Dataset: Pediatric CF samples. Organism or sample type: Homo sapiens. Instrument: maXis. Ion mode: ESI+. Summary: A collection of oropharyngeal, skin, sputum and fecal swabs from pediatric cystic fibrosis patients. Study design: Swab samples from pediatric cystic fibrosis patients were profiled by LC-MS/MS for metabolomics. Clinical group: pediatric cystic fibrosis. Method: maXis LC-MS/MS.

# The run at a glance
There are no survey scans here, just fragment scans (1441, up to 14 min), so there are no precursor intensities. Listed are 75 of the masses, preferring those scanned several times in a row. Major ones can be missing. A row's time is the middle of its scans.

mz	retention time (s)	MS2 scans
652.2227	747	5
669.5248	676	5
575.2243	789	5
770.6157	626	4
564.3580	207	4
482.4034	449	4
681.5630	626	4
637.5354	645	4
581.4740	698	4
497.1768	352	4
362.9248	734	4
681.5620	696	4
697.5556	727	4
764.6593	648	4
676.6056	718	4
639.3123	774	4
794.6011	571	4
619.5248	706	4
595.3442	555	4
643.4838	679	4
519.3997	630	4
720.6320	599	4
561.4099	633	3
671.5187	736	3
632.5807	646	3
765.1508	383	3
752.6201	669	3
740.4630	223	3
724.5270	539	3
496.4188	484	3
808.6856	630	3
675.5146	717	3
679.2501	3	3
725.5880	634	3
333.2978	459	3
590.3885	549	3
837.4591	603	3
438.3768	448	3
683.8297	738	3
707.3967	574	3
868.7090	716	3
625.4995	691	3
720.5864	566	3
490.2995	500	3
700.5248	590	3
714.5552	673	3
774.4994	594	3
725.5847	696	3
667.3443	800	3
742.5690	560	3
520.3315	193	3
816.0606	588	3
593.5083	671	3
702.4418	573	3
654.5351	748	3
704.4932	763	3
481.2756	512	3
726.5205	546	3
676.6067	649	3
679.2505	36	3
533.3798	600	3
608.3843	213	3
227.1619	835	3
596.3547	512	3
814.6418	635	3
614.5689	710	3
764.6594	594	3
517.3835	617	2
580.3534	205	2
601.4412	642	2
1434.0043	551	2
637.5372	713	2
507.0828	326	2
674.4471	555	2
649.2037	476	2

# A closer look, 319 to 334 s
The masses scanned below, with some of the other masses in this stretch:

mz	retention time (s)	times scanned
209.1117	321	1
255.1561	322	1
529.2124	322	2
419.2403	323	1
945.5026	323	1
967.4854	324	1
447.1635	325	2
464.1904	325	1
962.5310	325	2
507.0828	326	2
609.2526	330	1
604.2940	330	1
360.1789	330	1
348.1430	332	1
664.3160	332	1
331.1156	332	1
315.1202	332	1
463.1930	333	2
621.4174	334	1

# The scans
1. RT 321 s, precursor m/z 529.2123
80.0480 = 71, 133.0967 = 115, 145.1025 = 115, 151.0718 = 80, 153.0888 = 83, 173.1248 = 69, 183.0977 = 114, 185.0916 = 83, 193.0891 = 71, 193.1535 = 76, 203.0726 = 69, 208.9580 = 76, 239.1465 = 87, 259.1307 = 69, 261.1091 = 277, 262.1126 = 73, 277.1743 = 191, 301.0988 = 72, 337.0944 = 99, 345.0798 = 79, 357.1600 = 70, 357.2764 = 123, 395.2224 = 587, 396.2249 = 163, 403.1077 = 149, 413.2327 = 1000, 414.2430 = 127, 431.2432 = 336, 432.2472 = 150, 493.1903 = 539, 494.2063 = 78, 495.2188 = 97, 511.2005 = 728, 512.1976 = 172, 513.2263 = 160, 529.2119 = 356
Mass differences fit H2O to 511.2005, 2 H2O to 493.1903. Small ions: 133.0967 C5H13N2O2+.

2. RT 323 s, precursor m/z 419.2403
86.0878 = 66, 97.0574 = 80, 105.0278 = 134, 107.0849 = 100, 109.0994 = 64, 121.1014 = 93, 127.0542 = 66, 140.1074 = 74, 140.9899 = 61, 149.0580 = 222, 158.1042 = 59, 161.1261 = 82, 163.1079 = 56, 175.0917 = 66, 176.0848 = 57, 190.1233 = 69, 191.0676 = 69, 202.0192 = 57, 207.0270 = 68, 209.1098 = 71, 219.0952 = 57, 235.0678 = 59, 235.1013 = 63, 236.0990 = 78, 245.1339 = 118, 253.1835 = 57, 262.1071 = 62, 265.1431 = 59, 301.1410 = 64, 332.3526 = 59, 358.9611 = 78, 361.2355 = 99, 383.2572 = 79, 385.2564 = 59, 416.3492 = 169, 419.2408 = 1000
Ion formula probably C22H36NaO6+. This ion alone may not settle the call.

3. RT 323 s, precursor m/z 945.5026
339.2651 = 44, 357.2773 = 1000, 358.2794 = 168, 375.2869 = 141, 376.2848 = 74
The ion is C48H81O14S2+. A better scan would help confirm this.
Structure candidates for C24H40O7S [2M+H]+, most likely first: Ursodeoxycholic acid 3-sulfate, CC(CCC(=O)O)C1CCC2C3C(O)CC4CC(OS(=O)(=O)O)CCC4(C)C3CCC12C: 12% | CC(CCC(=O)O)C1CCC2C3CCC4CC(OS(=O)(=O)O)CCC4(C)C3CC(O)C12C: 11% | deoxycholic acid 12-sulfate, CC(CCC(=O)O)C1CCC2C3CCC4CC(O)CCC4(C)C3CC(OS(=O)(=O)O)C12C: 5% | Chenodeoxycholic acid sulfate, CC(CCC(=O)O)C1CCC2C3C(OS(=O)(=O)O)CC4CC(O)CCC4(C)C3CCC12C: 3% | none of these: 69%
Peak formulas, by exact mass: 375.2869 C24H39O3+ | 357.2773 C24H37O2+

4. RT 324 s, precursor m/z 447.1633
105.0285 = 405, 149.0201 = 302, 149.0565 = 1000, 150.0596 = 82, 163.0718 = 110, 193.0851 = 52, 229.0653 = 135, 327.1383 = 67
The ion is C23H27O9+. This ion alone may not settle the call. Much of the strong signal is not assigned to this ion.

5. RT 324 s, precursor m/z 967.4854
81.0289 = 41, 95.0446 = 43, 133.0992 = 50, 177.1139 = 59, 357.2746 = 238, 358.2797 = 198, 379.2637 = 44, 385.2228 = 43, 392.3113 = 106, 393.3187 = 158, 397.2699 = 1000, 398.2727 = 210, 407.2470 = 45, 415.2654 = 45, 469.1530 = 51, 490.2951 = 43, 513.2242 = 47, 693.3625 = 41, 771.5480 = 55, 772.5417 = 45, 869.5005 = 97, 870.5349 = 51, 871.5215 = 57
The ion is C48H80NaO14S2+.
Peak formulas, by exact mass: 407.2470 C20H39O6S+ | 397.2699 C24H38NaO3+ | 357.2746 C22H38NaO2+

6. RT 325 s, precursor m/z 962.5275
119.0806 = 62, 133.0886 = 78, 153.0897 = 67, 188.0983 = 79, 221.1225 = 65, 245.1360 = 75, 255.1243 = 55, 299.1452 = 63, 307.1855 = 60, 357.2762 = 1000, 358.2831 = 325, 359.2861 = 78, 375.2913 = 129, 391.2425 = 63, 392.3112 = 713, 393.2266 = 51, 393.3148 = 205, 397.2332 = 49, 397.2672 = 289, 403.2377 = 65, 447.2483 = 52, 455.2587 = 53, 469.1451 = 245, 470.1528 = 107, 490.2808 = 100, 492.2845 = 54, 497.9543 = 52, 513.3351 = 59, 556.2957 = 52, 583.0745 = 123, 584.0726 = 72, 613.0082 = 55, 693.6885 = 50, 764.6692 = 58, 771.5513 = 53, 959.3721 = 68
The ion is C48H84NO14S2+. This ion alone may not settle the call.
Peak formulas, by exact mass: 513.3351 C35H45O3+ | 469.1451 C29H25O4S+ | 375.2913 C21H43O3S+ | 357.2762 C24H37O2+ | 299.1452 C19H23OS+ | 245.1360 C16H21S+ | 153.0897 C9H13O2+

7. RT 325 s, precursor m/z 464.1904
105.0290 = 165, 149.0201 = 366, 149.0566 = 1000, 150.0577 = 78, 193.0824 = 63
The ion is C23H30NO9+. A better scan would help confirm this. Much of the strong signal is not assigned to this ion.

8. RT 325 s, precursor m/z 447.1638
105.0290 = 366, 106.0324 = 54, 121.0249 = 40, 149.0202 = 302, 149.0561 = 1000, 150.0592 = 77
The ion is C23H27O9+. This ion alone may not settle the call. Much of the strong signal is not assigned to this ion.

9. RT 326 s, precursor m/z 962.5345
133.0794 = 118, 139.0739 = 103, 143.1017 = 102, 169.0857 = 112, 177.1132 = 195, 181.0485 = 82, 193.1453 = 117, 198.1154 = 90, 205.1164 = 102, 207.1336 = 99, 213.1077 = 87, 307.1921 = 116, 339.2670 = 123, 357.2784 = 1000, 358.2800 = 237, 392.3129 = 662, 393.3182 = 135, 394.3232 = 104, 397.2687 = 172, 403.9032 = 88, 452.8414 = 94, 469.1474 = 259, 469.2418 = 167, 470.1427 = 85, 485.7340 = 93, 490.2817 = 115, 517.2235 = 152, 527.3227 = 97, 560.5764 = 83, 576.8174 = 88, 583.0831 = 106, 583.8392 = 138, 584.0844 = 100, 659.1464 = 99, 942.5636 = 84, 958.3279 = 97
Ion formula probably C48H84NO14S2+. This ion alone may not settle the call.
Peak formulas, by exact mass: 560.5764 C38H74NO+ | 357.2784 C24H37O2+ | 339.2670 C24H35O+ | 307.1921 C15H31O4S+ | 193.1453 C12H19NO+• | 181.0485 C9H9O4+ | 169.0857 C9H13O3+

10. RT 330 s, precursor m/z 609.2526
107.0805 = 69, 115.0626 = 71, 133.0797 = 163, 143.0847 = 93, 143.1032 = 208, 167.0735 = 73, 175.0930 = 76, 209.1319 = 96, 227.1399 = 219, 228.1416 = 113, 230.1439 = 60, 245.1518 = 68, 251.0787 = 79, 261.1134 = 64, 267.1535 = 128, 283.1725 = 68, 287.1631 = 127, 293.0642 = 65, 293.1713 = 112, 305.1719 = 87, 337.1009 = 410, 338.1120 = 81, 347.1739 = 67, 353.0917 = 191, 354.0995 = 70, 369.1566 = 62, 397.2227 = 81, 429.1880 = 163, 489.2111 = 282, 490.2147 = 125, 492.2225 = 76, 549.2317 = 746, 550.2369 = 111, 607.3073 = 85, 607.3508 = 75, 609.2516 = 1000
Ion C28H42NaO13+, likely [M+Na]+ of C28H42O13; structure open. A better scan would help confirm this.
Peak formulas, by exact mass: 609.2516 C28H42NaO13+ (precursor) | 489.2111 C26H33O9+ | 429.1880 C22H30NaO7+ | 397.2227 C21H33O7+ | 305.1719 C16H26NaO4+ | 293.1713 C15H26NaO4+ | 293.0642 C14H13O7+ | 287.1631 C18H23O3+ | 245.1518 C16H21O2+ | 227.1399 C14H20NaO+ | 209.1319 C16H17+ | 143.0847 C11H11+

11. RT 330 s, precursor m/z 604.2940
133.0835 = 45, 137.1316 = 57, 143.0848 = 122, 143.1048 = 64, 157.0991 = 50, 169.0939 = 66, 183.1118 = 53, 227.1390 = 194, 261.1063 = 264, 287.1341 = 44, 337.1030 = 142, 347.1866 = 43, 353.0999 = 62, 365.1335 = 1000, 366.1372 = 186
Ion formula probably C28H46NO13+. This ion alone may not settle the call.

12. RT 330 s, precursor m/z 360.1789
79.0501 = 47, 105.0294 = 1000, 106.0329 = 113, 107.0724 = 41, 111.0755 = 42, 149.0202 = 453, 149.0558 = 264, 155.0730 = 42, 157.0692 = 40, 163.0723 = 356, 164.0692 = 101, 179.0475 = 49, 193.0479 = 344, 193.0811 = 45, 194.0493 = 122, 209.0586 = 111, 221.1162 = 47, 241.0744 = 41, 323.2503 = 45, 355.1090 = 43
The ion is C20H26NO5+. A better scan would help confirm this. Much of the strong signal is not assigned to this ion.

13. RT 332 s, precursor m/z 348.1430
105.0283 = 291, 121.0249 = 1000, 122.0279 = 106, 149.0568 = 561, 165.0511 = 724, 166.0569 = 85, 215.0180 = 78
Ion formula probably C18H22NO6+. This ion alone may not settle the call. Much of the strong signal is not assigned to this ion.

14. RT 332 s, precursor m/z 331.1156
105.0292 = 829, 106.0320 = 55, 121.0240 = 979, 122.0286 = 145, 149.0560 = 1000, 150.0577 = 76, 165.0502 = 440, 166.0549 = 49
The ion is C18H19O6+. A better scan would help confirm this. Much of the strong signal is not assigned to this ion.

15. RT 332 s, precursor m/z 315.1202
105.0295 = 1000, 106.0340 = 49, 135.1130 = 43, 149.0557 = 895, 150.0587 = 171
The ion is C18H19O5+. Much of the strong signal is not assigned to this ion.

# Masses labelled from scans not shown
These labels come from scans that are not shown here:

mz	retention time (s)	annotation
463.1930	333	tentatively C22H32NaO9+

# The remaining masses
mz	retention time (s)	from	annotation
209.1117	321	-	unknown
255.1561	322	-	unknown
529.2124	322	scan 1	unknown
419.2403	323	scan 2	tentatively C22H36NaO6+
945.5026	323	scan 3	probably C48H81O14S2+
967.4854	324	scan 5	C48H80NaO14S2+
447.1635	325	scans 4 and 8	probably C23H27O9+ (the spectrum may be mixed)
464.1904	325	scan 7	probably C23H30NO9+ (the spectrum may be mixed)
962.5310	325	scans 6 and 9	probably C48H84NO14S2+
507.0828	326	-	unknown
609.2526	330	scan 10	probably C28H42O13 [M+Na]+
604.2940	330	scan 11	tentatively C28H46NO13+
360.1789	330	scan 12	probably C20H26NO5+ (the spectrum may be mixed)
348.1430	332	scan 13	tentatively C18H22NO6+ (the spectrum may be mixed)
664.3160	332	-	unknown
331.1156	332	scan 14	probably C18H19O6+ (the spectrum may be mixed)
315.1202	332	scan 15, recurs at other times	probably C18H19O5+ (the spectrum may be mixed) (perhaps background, or a peak's tail)
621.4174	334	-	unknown